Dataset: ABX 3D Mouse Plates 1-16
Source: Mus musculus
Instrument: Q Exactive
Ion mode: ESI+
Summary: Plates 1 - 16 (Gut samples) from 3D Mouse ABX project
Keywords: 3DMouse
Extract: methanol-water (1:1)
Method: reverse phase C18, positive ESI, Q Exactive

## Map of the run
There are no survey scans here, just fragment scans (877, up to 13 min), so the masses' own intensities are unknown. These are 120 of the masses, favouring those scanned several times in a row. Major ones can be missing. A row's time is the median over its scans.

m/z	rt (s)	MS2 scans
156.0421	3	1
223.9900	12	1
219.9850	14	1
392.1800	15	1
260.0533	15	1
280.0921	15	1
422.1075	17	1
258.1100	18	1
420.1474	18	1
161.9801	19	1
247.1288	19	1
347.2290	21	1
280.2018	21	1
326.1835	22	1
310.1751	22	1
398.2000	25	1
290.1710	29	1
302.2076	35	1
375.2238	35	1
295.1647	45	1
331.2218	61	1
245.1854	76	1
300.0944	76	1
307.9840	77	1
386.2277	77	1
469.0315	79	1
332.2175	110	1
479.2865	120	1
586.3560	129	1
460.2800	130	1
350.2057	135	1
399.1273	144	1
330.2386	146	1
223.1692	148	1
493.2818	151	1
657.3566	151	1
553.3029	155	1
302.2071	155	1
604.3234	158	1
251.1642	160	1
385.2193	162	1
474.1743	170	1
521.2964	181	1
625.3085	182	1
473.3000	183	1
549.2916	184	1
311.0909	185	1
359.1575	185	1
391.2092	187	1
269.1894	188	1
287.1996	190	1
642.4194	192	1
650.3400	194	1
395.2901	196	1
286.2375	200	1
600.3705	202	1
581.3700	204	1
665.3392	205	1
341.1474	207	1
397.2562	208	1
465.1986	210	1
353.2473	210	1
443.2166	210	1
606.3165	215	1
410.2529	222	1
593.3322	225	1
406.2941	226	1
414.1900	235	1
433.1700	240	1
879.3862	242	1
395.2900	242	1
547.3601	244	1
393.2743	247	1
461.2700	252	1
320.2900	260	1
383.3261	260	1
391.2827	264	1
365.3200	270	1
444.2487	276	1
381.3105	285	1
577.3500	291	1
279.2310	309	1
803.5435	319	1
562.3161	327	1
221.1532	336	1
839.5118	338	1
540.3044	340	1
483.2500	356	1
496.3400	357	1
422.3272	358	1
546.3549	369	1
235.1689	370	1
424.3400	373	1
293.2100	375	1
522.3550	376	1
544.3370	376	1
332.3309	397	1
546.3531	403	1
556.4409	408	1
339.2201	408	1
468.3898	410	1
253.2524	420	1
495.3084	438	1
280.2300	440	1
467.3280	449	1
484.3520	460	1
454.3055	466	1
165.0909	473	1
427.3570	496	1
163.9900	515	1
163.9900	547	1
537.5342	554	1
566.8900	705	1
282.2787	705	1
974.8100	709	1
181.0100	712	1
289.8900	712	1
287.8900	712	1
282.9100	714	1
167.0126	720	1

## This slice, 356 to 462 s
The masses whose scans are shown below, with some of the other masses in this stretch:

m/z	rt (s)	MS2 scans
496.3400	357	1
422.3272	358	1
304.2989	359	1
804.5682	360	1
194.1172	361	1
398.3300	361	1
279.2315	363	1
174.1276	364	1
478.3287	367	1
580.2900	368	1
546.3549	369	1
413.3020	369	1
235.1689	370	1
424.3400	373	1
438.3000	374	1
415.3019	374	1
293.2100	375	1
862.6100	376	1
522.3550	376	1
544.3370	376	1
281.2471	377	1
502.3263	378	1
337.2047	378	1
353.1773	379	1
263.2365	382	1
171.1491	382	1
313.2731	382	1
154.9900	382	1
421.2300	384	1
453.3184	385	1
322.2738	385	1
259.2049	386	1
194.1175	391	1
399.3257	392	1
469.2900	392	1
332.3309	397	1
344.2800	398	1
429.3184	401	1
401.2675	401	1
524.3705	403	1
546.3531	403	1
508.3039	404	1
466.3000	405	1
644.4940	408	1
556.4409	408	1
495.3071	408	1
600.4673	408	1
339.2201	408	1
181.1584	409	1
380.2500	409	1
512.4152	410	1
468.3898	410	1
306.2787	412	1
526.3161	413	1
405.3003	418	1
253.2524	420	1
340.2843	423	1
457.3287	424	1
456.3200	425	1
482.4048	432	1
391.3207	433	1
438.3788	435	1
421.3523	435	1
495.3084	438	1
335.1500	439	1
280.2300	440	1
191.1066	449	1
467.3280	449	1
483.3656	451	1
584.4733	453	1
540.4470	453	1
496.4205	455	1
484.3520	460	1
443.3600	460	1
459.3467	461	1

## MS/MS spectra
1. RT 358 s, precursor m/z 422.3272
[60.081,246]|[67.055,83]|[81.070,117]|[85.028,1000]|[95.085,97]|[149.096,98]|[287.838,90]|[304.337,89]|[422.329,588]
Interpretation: Formula candidates: C25H44NO4+ 0.58. If C25H44NO4+: assigned ions: 149.096 C10H13O+, 95.085 C7H11+, 85.028 C4H5O2+, 81.070 C6H9+, 67.055 C5H7+, 60.081 C3H10N+. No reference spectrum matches.

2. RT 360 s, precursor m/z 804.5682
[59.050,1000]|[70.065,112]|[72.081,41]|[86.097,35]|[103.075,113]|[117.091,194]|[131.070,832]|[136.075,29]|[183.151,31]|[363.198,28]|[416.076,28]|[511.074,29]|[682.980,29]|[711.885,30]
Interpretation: Tentative composition C39H82NO15+. (p = 0.69).
Chance of each structure for C39H78O15 [M+NH4]+: CC(O)COC(C)COC(C)COC(C)COC(C)COC(C)COC(C)COC(C)COC(C)COC(C)COC(C)COC(C)COC(C)C(=O)O (in silico) 11%; CC(O)COC(C)COC(C)COC(C)COC(C)COC(C)COC(C)COC(C)COC(C)COC(C)COC(C)COC(C)COCCC(=O)O 6%; something else 83%
Fragment ions: 131.070 C6H11O3+; 117.091 C6H13O2+; 103.075 C5H11O2+; 59.050 C3H7O+

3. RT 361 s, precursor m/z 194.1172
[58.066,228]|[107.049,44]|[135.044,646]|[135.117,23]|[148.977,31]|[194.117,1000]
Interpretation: [M]+ of C11H16NO2; best candidate, uncertain: (4-carboxyphenyl)methyl-trimethylazanium, C[N+](C)(C)Cc1ccc(C(=O)O)cc1. (p = 0.57).
Chance of each structure for C11H16NO2 [M]+: (4-carboxyphenyl)methyl-trimethylazanium, C[N+](C)(C)Cc1ccc(C(=O)O)cc1 57%; (3-carboxyphenyl)methyl-trimethylazanium, C[N+](C)(C)Cc1cccc(C(=O)O)c1 6%; something else 37%
Fragment ions: 194.117 C11H16NO2+ (precursor); 135.044 C8H7O2+; 107.049 C7H7O+; 58.066 C3H8N+

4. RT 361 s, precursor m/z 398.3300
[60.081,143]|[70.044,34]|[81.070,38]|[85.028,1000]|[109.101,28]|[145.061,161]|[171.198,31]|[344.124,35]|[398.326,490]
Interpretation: Fragments with one fitting formula: 145.061 C5H9N2O3+, 85.028 C4H5O2+, 60.081 C3H10N+. No formula scored well. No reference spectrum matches.

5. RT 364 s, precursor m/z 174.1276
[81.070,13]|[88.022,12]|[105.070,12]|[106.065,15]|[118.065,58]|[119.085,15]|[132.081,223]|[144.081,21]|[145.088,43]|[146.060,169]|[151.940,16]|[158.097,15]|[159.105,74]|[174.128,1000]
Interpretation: [M+H]+ of C12H15N; best candidate, uncertain: 2,2,4-Trimethyl-1,2-dihydroquinoline, CC1=CC(C)(C)Nc2ccccc21. (p = 0.52).
Chance of each structure for C12H15N [M+H]+: 2,2,4-Trimethyl-1,2-dihydroquinoline, CC1=CC(C)(C)Nc2ccccc21 52%; something else 48%
Fragment ions: 174.128 C12H16N+ (precursor); 159.105 C11H13N+•; 158.097 C11H12N+; 145.088 C10H11N+•; 144.081 C10H10N+; 132.081 C9H10N+; 119.085 C9H11+; 118.065 C8H8N+; 106.065 C7H8N+; 105.070 C8H9+; 81.070 C6H9+

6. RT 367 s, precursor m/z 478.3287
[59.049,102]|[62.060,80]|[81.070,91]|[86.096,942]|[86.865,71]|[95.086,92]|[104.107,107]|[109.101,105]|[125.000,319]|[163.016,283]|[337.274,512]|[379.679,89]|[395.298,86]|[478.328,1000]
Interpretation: Probably LPC 16:0, C24H50NO7P, as [M+H-H2O]+. (p = 0.76).
Fragment ions: 478.328 C24H49NO6P+ (precursor); 337.274 C21H37O3+; 163.016 C5H8O4P+; 125.000 C2H6O4P+; 109.101 C8H13+; 104.107 C5H14NO+; 95.086 C7H11+; 86.096 C5H12N+; 81.070 C6H9+; 62.060 C2H8NO+; 59.049 C3H7O+

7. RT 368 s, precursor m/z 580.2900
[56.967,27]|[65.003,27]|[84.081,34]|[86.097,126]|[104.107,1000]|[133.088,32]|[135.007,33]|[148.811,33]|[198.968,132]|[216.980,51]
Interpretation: Fragments with one fitting formula: 104.107 C5H14NO+, 86.097 C5H12N+. No formula scored well. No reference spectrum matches.

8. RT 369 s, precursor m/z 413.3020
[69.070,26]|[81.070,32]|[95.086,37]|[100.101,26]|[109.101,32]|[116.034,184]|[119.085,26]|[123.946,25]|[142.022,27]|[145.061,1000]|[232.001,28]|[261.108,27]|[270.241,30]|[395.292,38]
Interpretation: Formula candidates: C22H41N2O5+ 0.68. The first would be C22H40N2O5 as [M+H]+. If C22H41N2O5+: peaks explained: 145.061 C5H9N2O3+, 116.034 C4H6NO3+. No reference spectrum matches.

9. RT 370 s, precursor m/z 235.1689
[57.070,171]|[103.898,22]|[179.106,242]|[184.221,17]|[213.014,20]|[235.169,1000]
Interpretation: Likely formula C15H22O2 ([M+H]+, ion C15H23O2+). (p = 0.86).
Chance of each structure for C15H22O2 [M+H]+: 3,5-Ditert-butyl-4-hydroxybenzaldehyde, CC(C)(C)c1cc(C=O)cc(C(C)(C)C)c1O 37%; 3,5-Di-tert-butylsalicylaldehyde, CC(C)(C)c1cc(C=O)c(O)c(C(C)(C)C)c1 11%; [2,6-di(butan-2-yl)phenyl] formate, CCC(C)c1cccc(C(C)CC)c1OC=O 3%; something else 49%
Fragment ions: 235.169 C15H23O2+ (precursor); 179.106 C11H15O2+; 57.070 C4H9+

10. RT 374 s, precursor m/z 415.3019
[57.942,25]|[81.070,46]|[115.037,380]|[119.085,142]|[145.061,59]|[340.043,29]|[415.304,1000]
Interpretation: Fragments with one fitting formula: 145.061 C5H9N2O3+, 119.085 C9H11+, 81.070 C6H9+. Formula candidates: C19H39N6O4+ 0.16. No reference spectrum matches.

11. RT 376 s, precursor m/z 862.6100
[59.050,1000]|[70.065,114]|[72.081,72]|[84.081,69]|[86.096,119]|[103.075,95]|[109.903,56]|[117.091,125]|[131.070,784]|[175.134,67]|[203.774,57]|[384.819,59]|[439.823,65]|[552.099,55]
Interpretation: Fragments with one fitting formula: 131.070 C6H11O3+, 117.091 C6H13O2+, 103.075 C5H11O2+, 86.096 C5H12N+, 84.081 C5H10N+, 72.081 C4H10N+, 70.065 C4H8N+, 59.050 C3H7O+. No formula scored well. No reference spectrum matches.

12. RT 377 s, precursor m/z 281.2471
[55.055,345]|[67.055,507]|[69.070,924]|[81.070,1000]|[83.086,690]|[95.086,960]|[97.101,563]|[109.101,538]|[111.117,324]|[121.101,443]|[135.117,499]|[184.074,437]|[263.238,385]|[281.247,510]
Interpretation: Losses from the precursor: H2O to 263.238. Fragments with one fitting formula: 135.117 C10H15+, 121.101 C9H13+, 111.117 C8H15+, 109.101 C8H13+, 97.101 C7H13+, 95.086 C7H11+, 83.086 C6H11+, 81.070 C6H9+, 69.070 C5H9+, 67.055 C5H7+, 55.055 C4H7+. No formula scored well. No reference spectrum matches.

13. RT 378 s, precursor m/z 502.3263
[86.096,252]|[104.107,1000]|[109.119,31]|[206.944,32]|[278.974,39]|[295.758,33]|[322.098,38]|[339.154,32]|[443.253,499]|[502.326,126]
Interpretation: Likely formula C24H50NO6P ([M+Na]+, ion C24H50NNaO6P+). (p = 0.98).
Fragment ions: 502.326 C24H50NNaO6P+ (precursor); 443.253 C21H41NaO6P+; 104.107 C5H14NO+; 86.096 C5H12N+

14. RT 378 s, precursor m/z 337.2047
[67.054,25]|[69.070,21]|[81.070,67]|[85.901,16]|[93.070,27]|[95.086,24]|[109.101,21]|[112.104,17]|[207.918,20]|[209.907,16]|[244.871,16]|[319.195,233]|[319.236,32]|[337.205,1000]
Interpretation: Losses from the precursor: H2O to 319.195. Fragments with one fitting formula: 109.101 C8H13+, 95.086 C7H11+, 93.070 C7H9+, 81.070 C6H9+, 69.070 C5H9+, 67.054 C5H7+. Formula candidates: C19H30ClN2O+ 0.11. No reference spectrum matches.

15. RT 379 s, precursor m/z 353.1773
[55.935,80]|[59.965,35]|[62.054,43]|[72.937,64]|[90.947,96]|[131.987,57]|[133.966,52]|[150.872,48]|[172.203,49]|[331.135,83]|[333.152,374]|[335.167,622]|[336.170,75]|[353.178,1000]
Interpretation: Losses from the precursor: H2O to 335.167. Formula candidates: C19H29O4S+ 0.15. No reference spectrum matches.

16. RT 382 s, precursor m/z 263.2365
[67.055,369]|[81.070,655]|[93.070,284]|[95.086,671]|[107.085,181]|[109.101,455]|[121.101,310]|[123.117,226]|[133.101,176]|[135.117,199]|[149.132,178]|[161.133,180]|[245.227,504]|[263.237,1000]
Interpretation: Composition C18H31O+; not identified further. (p = 1.00).
Fragment ions: 263.237 C18H31O+ (precursor); 245.227 C18H29+; 161.133 C12H17+; 149.132 C11H17+; 135.117 C10H15+; 133.101 C10H13+; 123.117 C9H15+; 121.101 C9H13+; 109.101 C8H13+; 107.085 C8H11+; 95.086 C7H11+; 93.070 C7H9+; 81.070 C6H9+; 67.055 C5H7+

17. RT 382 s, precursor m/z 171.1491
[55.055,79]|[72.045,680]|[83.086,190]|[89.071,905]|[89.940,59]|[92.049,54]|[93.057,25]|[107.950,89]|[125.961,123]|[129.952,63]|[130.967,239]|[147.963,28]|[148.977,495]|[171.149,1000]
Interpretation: [M+H]+ of C9H18N2O; a weak lead is 3-Cyclohexyl-1,1-dimethylurea, CN(C)C(=O)NC1CCCCC1 or something close to it. (p = 0.64).
Chance of each structure for C9H18N2O [M+H]+: 3-Cyclohexyl-1,1-dimethylurea, CN(C)C(=O)NC1CCCCC1 35%; something else 65%
Fragment ions: 171.149 C9H19N2O+ (precursor); 92.049 C6H6N+; 89.071 C3H9N2O+; 83.086 C6H11+; 72.045 C3H6NO+; 55.055 C4H7+

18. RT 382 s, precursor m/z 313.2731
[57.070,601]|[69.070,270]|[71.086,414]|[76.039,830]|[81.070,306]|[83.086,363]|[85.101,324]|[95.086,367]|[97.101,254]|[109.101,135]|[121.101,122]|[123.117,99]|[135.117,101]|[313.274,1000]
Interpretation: Composition C19H37O3+; not identified further. (p = 1.00).
Fragment ions: 313.274 C19H37O3+ (precursor); 135.117 C10H15+; 123.117 C9H15+; 121.101 C9H13+; 109.101 C8H13+; 97.101 C7H13+; 95.086 C7H11+; 85.101 C6H13+; 83.086 C6H11+; 81.070 C6H9+; 71.086 C5H11+; 69.070 C5H9+; 57.070 C4H9+

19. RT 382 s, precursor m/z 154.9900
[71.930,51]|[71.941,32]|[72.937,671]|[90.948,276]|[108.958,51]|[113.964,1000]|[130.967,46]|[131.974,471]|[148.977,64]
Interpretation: Likely inorganic or metal-containing ion. (p = 0.80)

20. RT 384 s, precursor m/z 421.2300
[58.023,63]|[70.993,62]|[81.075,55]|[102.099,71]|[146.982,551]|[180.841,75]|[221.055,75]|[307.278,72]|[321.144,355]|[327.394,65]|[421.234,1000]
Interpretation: [M+Na]+ of C18H39O7P; best candidate, uncertain: Tri(butoxyethyl)phosphate, CCCCOCCOP(=O)(OCCOCCCC)OCCOCCCC. (p = 0.60). Class: Organic phosphoric acids and derivatives. A better scan would help confirm this.
Chance of each structure for C18H39O7P [M+Na]+: Tri(butoxyethyl)phosphate, CCCCOCCOP(=O)(OCCOCCCC)OCCOCCCC 67%; something else 33%
Fragment ions: 421.234 C18H39NaO7P+ (precursor); 321.144 C12H27NaO6P+; 221.055 C6H15NaO5P+; 146.982 C2H5NaO4P+

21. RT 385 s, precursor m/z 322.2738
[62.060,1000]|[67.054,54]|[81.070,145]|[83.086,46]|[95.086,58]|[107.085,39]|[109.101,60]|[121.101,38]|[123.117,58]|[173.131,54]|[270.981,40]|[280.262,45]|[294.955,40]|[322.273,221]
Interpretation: Tentatively the lipid NAE 18:3 (C20H35NO2, [M+H]+). (p = 0.94).
Fragment ions: 322.273 C20H36NO2+ (precursor); 123.117 C9H15+; 109.101 C8H13+; 95.086 C7H11+; 83.086 C6H11+; 81.070 C6H9+; 67.054 C5H7+; 62.060 C2H8NO+

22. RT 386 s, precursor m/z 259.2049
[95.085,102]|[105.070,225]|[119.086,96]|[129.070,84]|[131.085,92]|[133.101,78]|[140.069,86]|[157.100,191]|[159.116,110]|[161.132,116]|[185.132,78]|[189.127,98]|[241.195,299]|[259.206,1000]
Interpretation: Tentatively the lipid FA 18:4 (C18H28O2, [M+H-H2O]+). (p = 0.57).
Fragment ions: 259.206 C18H27O+ (precursor); 241.195 C18H25+; 189.127 C13H17O+; 185.132 C14H17+; 161.132 C12H17+; 159.116 C12H15+; 133.101 C10H13+; 131.085 C10H11+; 129.070 C10H9+; 119.086 C9H11+; 105.070 C8H9+; 95.085 C7H11+

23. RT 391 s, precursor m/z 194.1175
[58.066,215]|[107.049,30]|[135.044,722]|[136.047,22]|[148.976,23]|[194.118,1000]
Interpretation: [M]+ of C11H16NO2; best candidate, uncertain: (4-carboxyphenyl)methyl-trimethylazanium, C[N+](C)(C)Cc1ccc(C(=O)O)cc1. (p = 0.58).
Chance of each structure for C11H16NO2 [M]+: (4-carboxyphenyl)methyl-trimethylazanium, C[N+](C)(C)Cc1ccc(C(=O)O)cc1 58%; (3-carboxyphenyl)methyl-trimethylazanium, C[N+](C)(C)Cc1cccc(C(=O)O)c1 6%; something else 36%
Fragment ions: 194.118 C11H16NO2+ (precursor); 135.044 C8H7O2+; 107.049 C7H7O+; 58.066 C3H8N+

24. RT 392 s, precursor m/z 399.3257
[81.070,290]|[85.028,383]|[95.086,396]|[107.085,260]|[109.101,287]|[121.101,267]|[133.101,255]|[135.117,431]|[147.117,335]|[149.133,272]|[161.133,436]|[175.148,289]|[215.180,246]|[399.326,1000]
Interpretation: Likely formula C27H46O4 ([M+H-2H2O]+, ion C27H43O2+). (p = 0.73). Class: Steroids and steroid derivatives.
Chance of each structure: 3beta,7beta-Dihydroxy-5beta-cholestan-26-oic acid, CC(CCCC(C)C1CCC2C3C(O)CC4CC(O)CCC4(C)C3CCC12C)C(=O)O as [M+H-2H2O]+ 11%; 3-hydroxy-5-cholestenoic acid, CC(CCCC(C)C1CCC2C3CC=C4CC(O)CCC4(C)C3CCC12C)C(=O)O as [M+H-H2O]+ 11%; something else 78%
Fragment ions: 399.326 C27H43O2+ (precursor); 215.180 C16H23+; 175.148 C13H19+; 161.133 C12H17+; 149.133 C11H17+; 147.117 C11H15+; 135.117 C10H15+; 133.101 C10H13+; 121.101 C9H13+; 109.101 C8H13+; 107.085 C8H11+; 95.086 C7H11+; 85.028 C4H5O2+; 81.070 C6H9+

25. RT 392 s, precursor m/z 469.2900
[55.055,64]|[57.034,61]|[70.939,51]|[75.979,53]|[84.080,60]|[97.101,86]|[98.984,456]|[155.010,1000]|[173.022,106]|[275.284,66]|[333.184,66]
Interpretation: Tentatively the lipid LPG O-16:1 (C22H45O8P, [M+H]+). (p = 0.68).
Fragment ions: 155.010 C3H8O5P+; 98.984 H4O4P+; 97.101 C7H13+; 57.034 C3H5O+; 55.055 C4H7+

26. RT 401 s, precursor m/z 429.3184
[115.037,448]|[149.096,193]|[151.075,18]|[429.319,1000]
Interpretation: Tentative composition C22H46NaO6+. A better scan would help confirm this. (p = 0.73).
Fragment ions: 429.319 C22H46NaO6+ (precursor); 151.075 C9H11O2+; 149.096 C10H13O+; 115.037 C3H8NaO3+

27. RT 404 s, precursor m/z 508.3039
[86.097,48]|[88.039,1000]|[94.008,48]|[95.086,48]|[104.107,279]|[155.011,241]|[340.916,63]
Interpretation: Tentative composition C24H47NO8P+. (p = 0.81). Class: Glycerophospholipids.
Fragment ions: 155.011 C3H8O5P+; 104.107 C5H14NO+; 95.086 C7H11+; 88.039 C3H6NO2+; 86.097 C5H12N+

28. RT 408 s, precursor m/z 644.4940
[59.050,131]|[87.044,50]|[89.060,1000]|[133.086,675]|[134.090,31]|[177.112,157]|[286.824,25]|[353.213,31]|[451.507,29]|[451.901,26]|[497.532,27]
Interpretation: Likely formula C32H66O11 ([M+NH4]+, ion C32H70NO11+). (p = 0.87). Class: Organooxygen compounds.
Chance of each structure for C32H66O11 [M+NH4]+: CCCCCCCCCCCCOCCOCCOCCOCCOCCOCCOCCOCCOCCOCCO 37%; CC(C)CC(C)CC(CC(C)C)OCCOCCOCCOCCOCCOCCOCCOCCOCCOCCO 6%; CCCCCCCCCCC(C)OCCOCCOCCOCCOCCOCCOCCOCCOCCOCCO (in silico) 4%; something else 53%
Fragment ions: 177.112 C8H17O4+; 133.086 C6H13O3+; 89.060 C4H9O2+; 87.044 C4H7O2+; 59.050 C3H7O+

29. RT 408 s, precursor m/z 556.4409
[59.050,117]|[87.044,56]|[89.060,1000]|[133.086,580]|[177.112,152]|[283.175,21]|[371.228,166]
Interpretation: [M+NH4]+ of C28H58O9; probably Octaethylene glycol monododecyl ether, CCCCCCCCCCCCOCCOCCOCCOCCOCCOCCOCCOCCO or a near isomer. (p = 0.74).
Fragment ions: 371.228 C16H35O9+; 177.112 C8H17O4+; 133.086 C6H13O3+; 89.060 C4H9O2+; 87.044 C4H7O2+; 59.050 C3H7O+

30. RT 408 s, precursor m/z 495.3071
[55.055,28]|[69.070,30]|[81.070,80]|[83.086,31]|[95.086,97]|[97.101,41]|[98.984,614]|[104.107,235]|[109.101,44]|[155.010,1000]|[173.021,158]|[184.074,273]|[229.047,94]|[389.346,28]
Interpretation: Tentative composition C29H44NaO5+. Another ion of the same compound would help confirm this. (p = 0.86).
Fragment ions: 229.047 C11H10NaO4+; 173.021 C8H6NaO3+; 109.101 C8H13+; 97.101 C7H13+; 95.086 C7H11+; 81.070 C6H9+

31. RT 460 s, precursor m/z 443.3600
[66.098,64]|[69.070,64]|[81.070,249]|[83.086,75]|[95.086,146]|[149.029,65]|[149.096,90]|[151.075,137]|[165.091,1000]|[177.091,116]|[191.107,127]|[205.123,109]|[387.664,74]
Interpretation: Fragments with one fitting formula: 149.096 C10H13O+, 95.086 C7H11+, 83.086 C6H11+, 81.070 C6H9+, 69.070 C5H9+. No formula scored well. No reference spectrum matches.

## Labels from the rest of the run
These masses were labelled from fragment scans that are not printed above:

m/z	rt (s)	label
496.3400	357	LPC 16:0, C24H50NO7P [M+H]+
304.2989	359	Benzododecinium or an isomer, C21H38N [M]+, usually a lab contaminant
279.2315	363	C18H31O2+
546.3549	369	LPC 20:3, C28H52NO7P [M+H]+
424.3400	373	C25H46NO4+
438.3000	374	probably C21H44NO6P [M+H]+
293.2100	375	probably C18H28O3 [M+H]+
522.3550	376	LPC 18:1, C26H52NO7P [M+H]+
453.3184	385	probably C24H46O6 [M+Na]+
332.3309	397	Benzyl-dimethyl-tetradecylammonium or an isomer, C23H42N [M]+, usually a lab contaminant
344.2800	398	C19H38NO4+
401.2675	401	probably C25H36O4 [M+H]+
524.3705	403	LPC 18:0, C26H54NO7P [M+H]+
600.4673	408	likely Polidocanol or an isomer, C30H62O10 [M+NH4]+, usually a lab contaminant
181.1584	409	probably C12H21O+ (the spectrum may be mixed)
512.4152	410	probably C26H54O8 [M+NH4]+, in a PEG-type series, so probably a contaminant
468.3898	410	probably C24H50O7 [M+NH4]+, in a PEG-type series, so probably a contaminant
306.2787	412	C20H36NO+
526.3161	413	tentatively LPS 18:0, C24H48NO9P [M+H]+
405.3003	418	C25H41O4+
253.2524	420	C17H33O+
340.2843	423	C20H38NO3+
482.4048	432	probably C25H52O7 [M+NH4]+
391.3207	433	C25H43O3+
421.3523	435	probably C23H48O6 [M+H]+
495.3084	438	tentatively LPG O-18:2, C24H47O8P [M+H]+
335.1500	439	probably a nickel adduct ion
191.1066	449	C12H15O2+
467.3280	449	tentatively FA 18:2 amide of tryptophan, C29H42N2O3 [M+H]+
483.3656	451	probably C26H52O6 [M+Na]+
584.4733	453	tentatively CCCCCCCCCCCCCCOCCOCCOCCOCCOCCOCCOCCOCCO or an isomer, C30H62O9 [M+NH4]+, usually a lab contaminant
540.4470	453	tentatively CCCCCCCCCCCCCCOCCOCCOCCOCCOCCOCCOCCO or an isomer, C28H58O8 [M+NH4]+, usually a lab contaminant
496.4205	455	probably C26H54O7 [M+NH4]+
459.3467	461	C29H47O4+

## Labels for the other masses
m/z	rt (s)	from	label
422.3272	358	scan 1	unassigned
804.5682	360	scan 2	tentatively C39H82NO15+
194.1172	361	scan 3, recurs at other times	tentatively (4-carboxyphenyl)methyl-trimethylazanium, C11H16NO2 [M]+, usually a lab contaminant (perhaps background, or a peak's tail)
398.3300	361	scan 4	unassigned
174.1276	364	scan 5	tentatively 2,2,4-Trimethyl-1,2-dihydroquinoline, C12H15N [M+H]+, usually a lab contaminant
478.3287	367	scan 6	likely LPC 16:0, C24H50NO7P [M+H-H2O]+
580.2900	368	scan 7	unassigned
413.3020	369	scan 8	unassigned
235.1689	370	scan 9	probably C15H22O2 [M+H]+
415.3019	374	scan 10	unassigned
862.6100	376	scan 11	unassigned
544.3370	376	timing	probably [M+Na]+ of the molecule that gives 522.3550 (LPC 18:1)
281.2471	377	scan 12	unassigned
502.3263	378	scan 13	probably C24H50NO6P [M+Na]+
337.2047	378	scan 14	unassigned
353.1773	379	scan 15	unassigned
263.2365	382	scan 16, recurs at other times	C18H31O+ (perhaps background, or a peak's tail)
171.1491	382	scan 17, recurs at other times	tentatively 3-Cyclohexyl-1,1-dimethylurea or an isomer, C9H18N2O [M+H]+ (perhaps background, or a peak's tail)
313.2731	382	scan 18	C19H37O3+
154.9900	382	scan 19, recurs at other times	probably an inorganic or metal-containing ion (perhaps background, or a peak's tail)
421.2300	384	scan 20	tentatively Tri(butoxyethyl)phosphate, C18H39O7P [M+Na]+, usually a lab contaminant
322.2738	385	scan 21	tentatively NAE 18:3, C20H35NO2 [M+H]+
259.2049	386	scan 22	tentatively FA 18:4, C18H28O2 [M+H-H2O]+
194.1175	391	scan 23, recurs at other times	tentatively (4-carboxyphenyl)methyl-trimethylazanium, C11H16NO2 [M]+, usually a lab contaminant (perhaps background, or a peak's tail)
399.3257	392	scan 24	probably C27H46O4 [M+H-2H2O]+
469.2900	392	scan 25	tentatively LPG O-16:1, C22H45O8P [M+H]+
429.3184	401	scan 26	tentatively C22H46NaO6+
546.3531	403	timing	probably [M+Na]+ of the molecule that gives 524.3705 (LPC 18:0)
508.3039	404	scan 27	tentatively C24H47NO8P+
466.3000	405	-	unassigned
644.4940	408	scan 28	probably C32H66O11 [M+NH4]+, in a PEG-type series, so probably a contaminant
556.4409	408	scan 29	likely Octaethylene glycol monododecyl ether or an isomer, C28H58O9 [M+NH4]+, usually a lab contaminant
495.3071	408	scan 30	tentatively C29H44NaO5+
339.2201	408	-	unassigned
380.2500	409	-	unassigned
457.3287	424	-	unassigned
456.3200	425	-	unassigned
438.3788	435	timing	probably [M+NH4]+ of the molecule that gives 421.3523 (C23H48O6)
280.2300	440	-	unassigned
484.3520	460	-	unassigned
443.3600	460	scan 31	unassigned

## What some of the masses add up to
- At 376 s, 2 masses probably come from one molecule, LPC 18:1 (C26H52NO7P): 522.3550 [M+H]+ and 544.3370 [M+Na]+.
- At 403 s, 2 masses probably come from one molecule, LPC 18:0 (C26H54NO7P): 524.3705 [M+H]+ and 546.3531 [M+Na]+.
- At 435 s, 2 masses probably come from one molecule, C23H48O6: 421.3523 [M+H]+ and 438.3788 [M+NH4]+.